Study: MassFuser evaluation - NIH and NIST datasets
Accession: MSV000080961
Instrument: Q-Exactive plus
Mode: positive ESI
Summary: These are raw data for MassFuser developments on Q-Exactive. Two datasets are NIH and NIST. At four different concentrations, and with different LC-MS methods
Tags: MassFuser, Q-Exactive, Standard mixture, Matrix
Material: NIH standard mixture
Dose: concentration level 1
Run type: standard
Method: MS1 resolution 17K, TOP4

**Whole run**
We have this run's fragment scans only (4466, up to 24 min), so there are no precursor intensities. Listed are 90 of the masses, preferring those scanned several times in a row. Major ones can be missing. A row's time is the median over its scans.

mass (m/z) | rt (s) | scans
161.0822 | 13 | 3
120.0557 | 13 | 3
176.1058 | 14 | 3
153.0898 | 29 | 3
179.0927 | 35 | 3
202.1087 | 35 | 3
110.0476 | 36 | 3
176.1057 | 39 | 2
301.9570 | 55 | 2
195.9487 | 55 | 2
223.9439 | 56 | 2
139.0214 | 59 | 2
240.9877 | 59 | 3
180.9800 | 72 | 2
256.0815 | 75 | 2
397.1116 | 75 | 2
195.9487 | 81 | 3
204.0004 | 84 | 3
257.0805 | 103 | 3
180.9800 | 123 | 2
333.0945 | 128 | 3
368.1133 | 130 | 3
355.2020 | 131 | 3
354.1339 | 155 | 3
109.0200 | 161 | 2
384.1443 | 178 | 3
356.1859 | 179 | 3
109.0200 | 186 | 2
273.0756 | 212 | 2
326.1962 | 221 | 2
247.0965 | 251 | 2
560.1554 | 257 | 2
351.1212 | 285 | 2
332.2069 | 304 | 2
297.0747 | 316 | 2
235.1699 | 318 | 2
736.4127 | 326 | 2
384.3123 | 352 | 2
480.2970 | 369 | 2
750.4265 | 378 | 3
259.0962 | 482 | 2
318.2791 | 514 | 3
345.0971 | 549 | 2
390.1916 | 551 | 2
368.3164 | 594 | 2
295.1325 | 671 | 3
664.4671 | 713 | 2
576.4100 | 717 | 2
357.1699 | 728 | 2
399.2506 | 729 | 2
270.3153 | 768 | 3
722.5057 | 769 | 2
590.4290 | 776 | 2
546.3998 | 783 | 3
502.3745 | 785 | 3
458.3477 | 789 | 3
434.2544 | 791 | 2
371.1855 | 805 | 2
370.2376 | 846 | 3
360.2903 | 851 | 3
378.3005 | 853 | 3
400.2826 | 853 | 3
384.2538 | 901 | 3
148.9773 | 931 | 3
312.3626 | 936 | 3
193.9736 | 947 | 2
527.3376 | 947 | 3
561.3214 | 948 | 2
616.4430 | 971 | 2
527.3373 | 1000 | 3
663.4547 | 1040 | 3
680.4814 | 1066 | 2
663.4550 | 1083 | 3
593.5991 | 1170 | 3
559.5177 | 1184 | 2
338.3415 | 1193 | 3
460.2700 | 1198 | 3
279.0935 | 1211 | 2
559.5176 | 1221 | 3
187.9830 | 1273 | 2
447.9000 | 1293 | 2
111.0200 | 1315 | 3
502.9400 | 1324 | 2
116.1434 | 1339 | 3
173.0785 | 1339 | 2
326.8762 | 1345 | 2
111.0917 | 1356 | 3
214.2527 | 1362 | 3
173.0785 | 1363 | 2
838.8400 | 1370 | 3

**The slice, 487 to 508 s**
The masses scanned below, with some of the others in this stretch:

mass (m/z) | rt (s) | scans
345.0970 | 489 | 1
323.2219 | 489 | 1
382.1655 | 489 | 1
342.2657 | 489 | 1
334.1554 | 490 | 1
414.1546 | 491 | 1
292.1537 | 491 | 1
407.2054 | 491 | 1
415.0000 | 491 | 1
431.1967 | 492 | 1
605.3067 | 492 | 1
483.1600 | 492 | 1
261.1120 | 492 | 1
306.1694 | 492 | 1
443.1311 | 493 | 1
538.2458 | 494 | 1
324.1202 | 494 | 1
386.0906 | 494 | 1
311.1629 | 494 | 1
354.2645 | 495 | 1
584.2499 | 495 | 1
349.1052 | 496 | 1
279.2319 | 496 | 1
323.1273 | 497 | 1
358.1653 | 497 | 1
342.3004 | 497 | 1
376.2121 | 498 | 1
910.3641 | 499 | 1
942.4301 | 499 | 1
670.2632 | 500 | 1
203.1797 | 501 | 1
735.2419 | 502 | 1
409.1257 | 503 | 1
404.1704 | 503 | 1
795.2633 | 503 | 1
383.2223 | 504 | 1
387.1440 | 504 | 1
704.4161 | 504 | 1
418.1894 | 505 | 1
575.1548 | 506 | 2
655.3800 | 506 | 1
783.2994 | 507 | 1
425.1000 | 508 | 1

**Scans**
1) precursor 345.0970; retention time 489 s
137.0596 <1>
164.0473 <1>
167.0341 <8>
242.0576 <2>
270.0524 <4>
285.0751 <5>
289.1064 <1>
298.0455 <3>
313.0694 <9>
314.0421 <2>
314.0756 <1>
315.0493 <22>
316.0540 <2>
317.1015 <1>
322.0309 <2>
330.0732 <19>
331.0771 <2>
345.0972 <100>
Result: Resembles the [M]+ spectrum of malvidin (COc1cc(-c2[o+]c3cc(O)cc(O)c3cc2O)cc(OC)c1O, m/z 331.0812); the precursor differs by +CH2. That gives C18H17O7+. Treat the relationship as a lead only.
Assigned peaks: 345.0972 = C18H17O7+ precursor; 330.0732 = C17H14O7+•; 317.1015 = C17H17O6+; 315.0493 = C16H11O7+; 289.1064 = C16H17O5+; 285.0751 = C16H13O5+; 270.0524 = C15H10O5+•

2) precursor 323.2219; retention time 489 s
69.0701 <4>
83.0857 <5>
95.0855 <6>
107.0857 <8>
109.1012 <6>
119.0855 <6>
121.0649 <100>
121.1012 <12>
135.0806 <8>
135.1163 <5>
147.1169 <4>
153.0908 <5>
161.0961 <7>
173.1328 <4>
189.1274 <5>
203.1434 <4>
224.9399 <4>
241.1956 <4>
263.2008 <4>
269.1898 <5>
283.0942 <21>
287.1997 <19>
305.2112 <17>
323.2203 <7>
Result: The ion is C19H31O4+.
Assigned peaks: 323.2203 = C19H31O4+ precursor; 305.2112 = C19H29O3+; 287.1997 = C19H27O2+; 269.1898 = C19H25O+; 263.2008 = C17H27O2+; 241.1956 = C18H25+; 203.1434 = C14H19O+; 189.1274 = C13H17O+; 173.1328 = C13H17+; 161.0961 = C11H13O+; 153.0908 = C9H13O2+; 147.1169 = C11H15+; 135.1163 = C10H15+; 135.0806 = C9H11O+; 121.1012 = C9H13+; 121.0649 = C8H9O+; 119.0855 = C9H11+; 109.1012 = C8H13+; 107.0857 = C8H11+; 95.0855 = C7H11+; 83.0857 = C6H11+; 69.0701 = C5H9+

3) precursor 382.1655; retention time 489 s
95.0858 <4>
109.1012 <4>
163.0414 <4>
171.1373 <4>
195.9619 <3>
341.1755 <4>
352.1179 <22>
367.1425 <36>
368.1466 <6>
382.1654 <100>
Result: Ion formula probably C22H24NO5+.
Assigned peaks: 382.1654 = C22H24NO5+ precursor; 367.1425 = C21H21NO5+•; 352.1179 = C20H18NO5+; 109.1012 = C8H13+; 95.0858 = C7H11+

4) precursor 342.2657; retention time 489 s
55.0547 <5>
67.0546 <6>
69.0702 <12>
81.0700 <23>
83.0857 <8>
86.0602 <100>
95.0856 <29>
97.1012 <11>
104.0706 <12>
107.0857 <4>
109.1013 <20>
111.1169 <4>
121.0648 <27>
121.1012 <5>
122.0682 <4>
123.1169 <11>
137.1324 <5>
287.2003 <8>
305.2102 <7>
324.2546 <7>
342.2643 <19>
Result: Ion formula probably C19H36NO4+.
Assigned peaks: 342.2643 = C19H36NO4+ precursor; 324.2546 = C19H34NO3+; 137.1324 = C10H17+; 123.1169 = C9H15+; 121.1012 = C9H13+; 121.0648 = C8H9O+; 111.1169 = C8H15+; 109.1013 = C8H13+; 107.0857 = C8H11+; 104.0706 = C4H10NO2+; 97.1012 = C7H13+; 95.0856 = C7H11+; 86.0602 = C4H8NO+; 83.0857 = C6H11+; 81.0700 = C6H9+; 69.0702 = C5H9+; 67.0546 = C5H7+; 55.0547 = C4H7+

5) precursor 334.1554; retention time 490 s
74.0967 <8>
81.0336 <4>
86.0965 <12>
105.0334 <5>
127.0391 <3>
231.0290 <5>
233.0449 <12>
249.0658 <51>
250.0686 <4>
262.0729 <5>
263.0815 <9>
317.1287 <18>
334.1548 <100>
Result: Ion C20H20N3O2+, likely [M+H]+ of C20H19N3O2; structure open.
Structure candidates for C20H19N3O2 [M+H]+, most likely first: CC(C)CC1NC(=O)c2ccccc2-n2c1nc1ccccc1c2=O 0.14; CCCCC1NC(=O)c2ccccc2-n2c1nc1ccccc1c2=O 0.04; CCCC1COC2(N1)c1ccccc1-n1c2nc2ccccc2c1=O 0.03; CCC(C)C1NC(=O)c2ccccc2-n2c1nc1ccccc1c2=O (in silico) 0.03; none of these 0.76
Assigned peaks: 334.1548 = C20H20N3O2+ precursor; 317.1287 = C20H17N2O2+; 263.0815 = C16H11N2O2+; 249.0658 = C15H9N2O2+; 105.0334 = C7H5O+; 86.0965 = C5H12N+; 81.0336 = C5H5O+; 74.0967 = C4H12N+

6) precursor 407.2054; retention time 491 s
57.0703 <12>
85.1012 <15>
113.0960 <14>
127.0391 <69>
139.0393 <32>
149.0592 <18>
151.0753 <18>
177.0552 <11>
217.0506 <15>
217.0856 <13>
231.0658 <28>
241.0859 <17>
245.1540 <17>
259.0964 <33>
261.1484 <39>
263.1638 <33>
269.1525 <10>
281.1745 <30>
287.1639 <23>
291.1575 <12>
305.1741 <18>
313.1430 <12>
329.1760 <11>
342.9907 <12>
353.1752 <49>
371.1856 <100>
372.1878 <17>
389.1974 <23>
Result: Ion C22H31O7+, likely [M+H]+ of C22H30O7; structure open.
Structure candidates for C22H30O7 [M+H]+, most likely first: Trichopsistide B, CCCCCCC1OC23CCC(O)C4(O)Oc5cc(C)oc(=O)c5C(CC1O2)C34 0.15; none of these 0.85
Assigned peaks: 389.1974 = C22H29O6+; 371.1856 = C22H27O5+; 353.1752 = C22H25O4+; 329.1760 = C20H25O4+; 313.1430 = C19H21O4+; 305.1741 = C18H25O4+; 287.1639 = C18H23O3+; 281.1745 = C16H25O4+; 263.1638 = C16H23O3+; 261.1484 = C16H21O3+; 259.0964 = C15H15O4+; 245.1540 = C16H21O2+; 231.0658 = C13H11O4+; 217.0856 = C13H13O3+; 217.0506 = C12H9O4+; 177.0552 = C10H9O3+; 151.0753 = C9H11O2+; 149.0592 = C9H9O2+; 139.0393 = C7H7O3+; 127.0391 = C6H7O3+; 113.0960 = C7H13O+; 85.1012 = C6H13+; 57.0703 = C4H9+

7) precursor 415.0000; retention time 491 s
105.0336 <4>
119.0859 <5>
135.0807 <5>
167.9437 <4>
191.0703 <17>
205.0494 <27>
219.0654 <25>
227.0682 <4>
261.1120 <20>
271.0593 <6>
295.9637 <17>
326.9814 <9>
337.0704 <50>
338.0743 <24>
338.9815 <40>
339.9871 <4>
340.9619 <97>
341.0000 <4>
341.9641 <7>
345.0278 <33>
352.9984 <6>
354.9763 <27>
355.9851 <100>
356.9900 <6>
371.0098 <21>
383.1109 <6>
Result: Losses from the precursor: CO2 to 371.0098. Small ions: 119.0859 C9H11+.

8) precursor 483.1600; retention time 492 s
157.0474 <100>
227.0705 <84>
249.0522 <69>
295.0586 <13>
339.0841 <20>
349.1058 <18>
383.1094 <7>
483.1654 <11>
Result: Ion C24H28NaO9+, likely [M+Na]+ of C24H28O9; structure open. Class: Coumarins and derivatives.
Assigned peaks: 483.1654 = C24H28NaO9+ precursor; 383.1094 = C19H20NaO7+; 339.0841 = C17H16NaO6+; 295.0586 = C15H12NaO5+; 249.0522 = C14H10NaO3+; 227.0705 = C14H11O3+; 157.0474 = C5H10NaO4+

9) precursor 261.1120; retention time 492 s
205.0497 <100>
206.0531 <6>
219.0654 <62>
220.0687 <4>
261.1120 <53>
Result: The ion is C15H17O4+.
Assigned peaks: 261.1120 = C15H17O4+ precursor; 219.0654 = C12H11O4+; 205.0497 = C11H9O4+

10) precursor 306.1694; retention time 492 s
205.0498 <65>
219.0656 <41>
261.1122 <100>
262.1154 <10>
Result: The ion is C17H24NO4+.
Assigned peaks: 261.1122 = C15H17O4+; 219.0656 = C12H11O4+; 205.0498 = C11H9O4+

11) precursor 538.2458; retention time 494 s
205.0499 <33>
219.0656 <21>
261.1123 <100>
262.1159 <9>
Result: Ion C30H36NO8+, likely [2M+NH4]+ of C15H16O4; structure open. Another ion of the same compound would help confirm this.
Assigned peaks: 261.1123 = C15H17O4+; 219.0656 = C12H11O4+; 205.0499 = C11H9O4+

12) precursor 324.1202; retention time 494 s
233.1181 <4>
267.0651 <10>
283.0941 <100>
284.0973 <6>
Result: Ion formula probably C17H19NNaO4+.
Assigned peaks: 283.0941 = C15H16NaO4+; 233.1181 = C14H17O3+

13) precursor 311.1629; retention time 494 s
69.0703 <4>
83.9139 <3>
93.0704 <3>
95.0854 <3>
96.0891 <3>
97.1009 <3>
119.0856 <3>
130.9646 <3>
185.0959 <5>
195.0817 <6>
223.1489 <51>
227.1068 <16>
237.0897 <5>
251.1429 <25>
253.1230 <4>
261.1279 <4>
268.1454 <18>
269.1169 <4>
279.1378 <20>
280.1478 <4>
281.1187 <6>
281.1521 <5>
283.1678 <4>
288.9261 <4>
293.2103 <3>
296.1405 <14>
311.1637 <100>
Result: The ion is C20H23O3+.
Structure candidates, most likely first: COC1=C(C(C)C)C(=O)c2ccc3c(c2C1=O)C=CCC3(C)C as [M+H]+ (in silico) 0.08; Aspergiloid A, COC12OCC(O)c3c(C)ccc(c31)C1=C(C2=O)C(C)(C)CCC1 as [M+H-H2O]+ 0.06; Aspergiloid H, COC1COC2(O)C(=O)C3=C(CCCC3(C)C)c3ccc(C)c1c32 as [M+H-H2O]+ 0.05; none of these 0.81
Assigned peaks: 311.1637 = C20H23O3+ precursor; 296.1405 = C19H20O3+•; 281.1187 = C18H17O3+; 279.1378 = C19H19O2+; 269.1169 = C17H17O3+; 268.1454 = C18H20O2+•; 261.1279 = C19H17O+; 253.1230 = C17H17O2+; 251.1429 = C18H19O+; 227.1068 = C15H15O2+; 223.1489 = C17H19+; 185.0959 = C13H13O+; 119.0856 = C9H11+; 97.1009 = C7H13+; 95.0854 = C7H11+; 93.0704 = C7H9+; 69.0703 = C5H9+

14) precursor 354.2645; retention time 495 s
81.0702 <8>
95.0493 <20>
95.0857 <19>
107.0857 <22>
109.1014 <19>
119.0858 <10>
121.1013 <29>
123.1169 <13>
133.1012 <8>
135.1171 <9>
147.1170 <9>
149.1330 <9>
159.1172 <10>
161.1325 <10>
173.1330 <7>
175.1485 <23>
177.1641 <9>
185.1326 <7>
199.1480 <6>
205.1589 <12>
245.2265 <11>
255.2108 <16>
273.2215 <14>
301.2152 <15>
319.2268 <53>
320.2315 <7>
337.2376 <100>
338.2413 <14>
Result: Ion C20H36NO4+, likely [M+NH4]+ of C20H32O4; structure open.
Assigned peaks: 337.2376 = C20H33O4+; 319.2268 = C20H31O3+; 301.2152 = C20H29O2+; 273.2215 = C19H29O+; 255.2108 = C19H27+; 245.2265 = C18H29+; 205.1589 = C14H21O+; 185.1326 = C14H17+; 177.1641 = C13H21+; 175.1485 = C13H19+; 173.1330 = C13H17+; 161.1325 = C12H17+; 159.1172 = C12H15+; 149.1330 = C11H17+; 147.1170 = C11H15+; 135.1171 = C10H15+; 133.1012 = C10H13+; 123.1169 = C9H15+; 121.1013 = C9H13+; 119.0858 = C9H11+; 109.1014 = C8H13+; 107.0857 = C8H11+; 95.0857 = C7H11+; 95.0493 = C6H7O+; 81.0702 = C6H9+

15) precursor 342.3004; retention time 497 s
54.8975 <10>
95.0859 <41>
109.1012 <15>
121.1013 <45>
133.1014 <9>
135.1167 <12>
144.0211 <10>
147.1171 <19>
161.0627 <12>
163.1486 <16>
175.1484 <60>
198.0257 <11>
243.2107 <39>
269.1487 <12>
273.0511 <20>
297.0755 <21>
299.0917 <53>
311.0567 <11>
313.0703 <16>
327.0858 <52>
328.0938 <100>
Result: Ion formula probably C20H40NO3+. A better scan would help confirm this. Some main peaks are unassigned, so the spectrum may be mixed.

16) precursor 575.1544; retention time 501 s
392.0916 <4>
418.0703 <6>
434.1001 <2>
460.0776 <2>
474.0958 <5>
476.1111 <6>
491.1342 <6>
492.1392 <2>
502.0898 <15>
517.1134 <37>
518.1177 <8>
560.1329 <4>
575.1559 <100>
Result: [M+H]+ of C31H26O11; a weak lead is Aurasperone F, COc1cc(OC)c2c(O)c3c(=O)cc(C)oc3c(-c3c(O)cc4cc5c(c(O)c4c3OC)C(=O)CC(C)(O)O5)c2c1 or something close to it. Class: Naphthopyrans.
Structure candidates for C31H26O11 [M+H]+, most likely first: Aurasperone F, COc1cc(OC)c2c(O)c3c(=O)cc(C)oc3c(-c3c(O)cc4cc5c(c(O)c4c3OC)C(=O)CC(C)(O)O5)c2c1 0.18; COc1cc(OC)c2c(O)c3c(c(-c4c(O)cc5cc(O)c6c(=O)cc(C)oc6c5c4OC)c2c1)OC(C)(O)CC3=O 0.09; Nigerasperone C, COc1cc(OC)c2c(O)c3c(c(-c4c(OC)c5c(O)c6c(O)cc(C)oc6cc5cc4=O)c2c1)OC(C)(O)CC3=O 0.06; none of these 0.67
Assigned peaks: 575.1559 = C31H27O11+ precursor; 560.1329 = C30H24O11+•; 517.1134 = C28H21O10+; 502.0898 = C27H18O10+•; 491.1342 = C27H23O9+; 476.1111 = C26H20O9+•; 474.0958 = C26H18O9+•; 418.0703 = C23H14O8+•

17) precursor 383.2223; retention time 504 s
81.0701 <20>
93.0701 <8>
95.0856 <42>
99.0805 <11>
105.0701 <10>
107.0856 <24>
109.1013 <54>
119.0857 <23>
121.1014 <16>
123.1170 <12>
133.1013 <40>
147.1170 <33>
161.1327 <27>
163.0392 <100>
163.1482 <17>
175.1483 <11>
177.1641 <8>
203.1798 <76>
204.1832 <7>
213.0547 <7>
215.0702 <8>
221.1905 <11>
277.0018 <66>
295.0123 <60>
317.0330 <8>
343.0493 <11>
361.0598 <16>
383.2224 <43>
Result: [M+H]+ of C24H30O4; probably C=C1CCC2C(C)(C)C(O)CCC2(C)C1COc1ccc2ccc(=O)oc2c1 or a near isomer.
Structure candidates for C24H30O4 [M+H]+, most likely first: C=C1CCC2C(C)(C)C(O)CCC2(C)C1COc1ccc2ccc(=O)oc2c1 0.28; Farnesiferol B, C=C1CCC(O)C(C)(C)C1CCC(C)=CCOc1ccc2ccc(=O)oc2c1 0.15; C=C1CC(C)(C)C2CC(O)CCC2(C)C1COc1ccc2ccc(=O)oc2c1 0.07; CC1=CC2C(C)(C)CC(O)CC2(C)CC1COc1ccc2ccc(=O)oc2c1 0.04; CC1=CCC2C(CCC(O)C2(C)C)C1(C)COc1ccc2ccc(=O)oc2c1 0.04; none of these 0.42
Assigned peaks: 383.2224 = C24H31O4+ precursor; 221.1905 = C15H25O+; 215.0702 = C13H11O3+; 213.0547 = C13H9O3+; 203.1798 = C15H23+; 177.1641 = C13H21+; 175.1483 = C13H19+; 163.1482 = C12H19+; 163.0392 = C9H7O3+; 161.1327 = C12H17+; 147.1170 = C11H15+; 133.1013 = C10H13+; 123.1170 = C9H15+; 121.1014 = C9H13+; 119.0857 = C9H11+; 109.1013 = C8H13+; 107.0856 = C8H11+; 105.0701 = C8H9+; 99.0805 = C6H11O+; 95.0856 = C7H11+; 93.0701 = C7H9+; 81.0701 = C6H9+

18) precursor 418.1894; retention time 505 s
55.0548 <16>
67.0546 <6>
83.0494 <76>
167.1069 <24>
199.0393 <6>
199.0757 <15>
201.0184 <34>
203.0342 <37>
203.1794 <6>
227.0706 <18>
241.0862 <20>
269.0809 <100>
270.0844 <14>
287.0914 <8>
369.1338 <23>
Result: Small ions: 83.0494 C5H7O+, 67.0546 C5H7+, 55.0548 C4H7+.

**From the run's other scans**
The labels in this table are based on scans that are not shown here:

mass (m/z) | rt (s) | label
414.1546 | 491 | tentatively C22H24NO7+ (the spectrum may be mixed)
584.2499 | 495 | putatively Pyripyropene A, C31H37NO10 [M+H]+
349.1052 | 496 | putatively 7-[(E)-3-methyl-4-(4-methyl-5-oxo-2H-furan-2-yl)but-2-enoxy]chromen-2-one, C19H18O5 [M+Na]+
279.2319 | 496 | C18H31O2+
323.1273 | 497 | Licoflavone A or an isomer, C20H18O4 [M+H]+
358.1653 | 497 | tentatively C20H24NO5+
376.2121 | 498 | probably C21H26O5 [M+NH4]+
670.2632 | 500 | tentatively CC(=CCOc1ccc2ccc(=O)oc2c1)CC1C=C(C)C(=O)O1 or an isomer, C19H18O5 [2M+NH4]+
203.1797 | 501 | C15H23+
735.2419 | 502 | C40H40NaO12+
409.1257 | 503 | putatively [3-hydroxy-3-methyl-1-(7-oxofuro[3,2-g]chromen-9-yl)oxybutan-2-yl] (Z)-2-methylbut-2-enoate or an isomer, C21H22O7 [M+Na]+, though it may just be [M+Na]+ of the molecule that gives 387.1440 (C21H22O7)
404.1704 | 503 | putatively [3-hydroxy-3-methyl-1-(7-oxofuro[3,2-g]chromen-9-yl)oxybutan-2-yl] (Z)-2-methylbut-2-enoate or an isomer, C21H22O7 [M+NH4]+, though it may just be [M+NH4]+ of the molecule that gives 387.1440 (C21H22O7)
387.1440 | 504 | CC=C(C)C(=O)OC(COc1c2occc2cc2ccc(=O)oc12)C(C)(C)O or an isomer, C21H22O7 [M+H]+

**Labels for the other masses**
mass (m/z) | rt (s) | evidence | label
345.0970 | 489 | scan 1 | C18H17O7+
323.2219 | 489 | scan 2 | C19H31O4+
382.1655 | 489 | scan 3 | tentatively C22H24NO5+
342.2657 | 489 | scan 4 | tentatively C19H36NO4+
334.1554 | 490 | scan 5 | probably C20H19N3O2 [M+H]+
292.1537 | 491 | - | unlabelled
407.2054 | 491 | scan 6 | probably C22H30O7 [M+H]+
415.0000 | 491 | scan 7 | unlabelled
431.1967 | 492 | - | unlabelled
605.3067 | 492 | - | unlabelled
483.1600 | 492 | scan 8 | probably C24H28O9 [M+Na]+
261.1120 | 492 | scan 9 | C15H17O4+
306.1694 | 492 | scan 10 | C17H24NO4+
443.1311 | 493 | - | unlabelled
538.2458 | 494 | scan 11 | probably C15H16O4 [2M+NH4]+
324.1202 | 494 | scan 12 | tentatively C17H19NNaO4+
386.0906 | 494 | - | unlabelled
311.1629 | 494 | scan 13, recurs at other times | C20H23O3+ (perhaps background, or a peak's tail)
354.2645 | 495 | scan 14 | probably C20H32O4 [M+NH4]+
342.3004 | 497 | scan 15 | tentatively C20H40NO3+ (the spectrum may be mixed)
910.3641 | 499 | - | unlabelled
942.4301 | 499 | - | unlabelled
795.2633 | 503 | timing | probably [2M+Na]+ of the molecule that gives 387.1440 (C21H22O7)
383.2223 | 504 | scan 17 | likely C=C1CCC2C(C)(C)C(O)CCC2(C)C1COc1ccc2ccc(=O)oc2c1 or an isomer, C24H30O4 [M+H]+
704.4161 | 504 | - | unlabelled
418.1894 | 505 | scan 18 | unlabelled
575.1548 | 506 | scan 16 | tentatively Aurasperone F or an isomer, C31H26O11 [M+H]+
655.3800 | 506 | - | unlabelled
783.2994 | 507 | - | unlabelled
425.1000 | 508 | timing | probably [M+K]+ of the molecule that gives 387.1440 (C21H22O7)

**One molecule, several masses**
- At 504 s, 3 masses probably come from one molecule, CC=C(C)C(=O)OC(COc1c2occc2cc2ccc(=O)oc12)C(C)(C)O or an isomer (C21H22O7): 387.1440 [M+H]+, 425.1000 [M+K]+ and 795.2633 [2M+Na]+.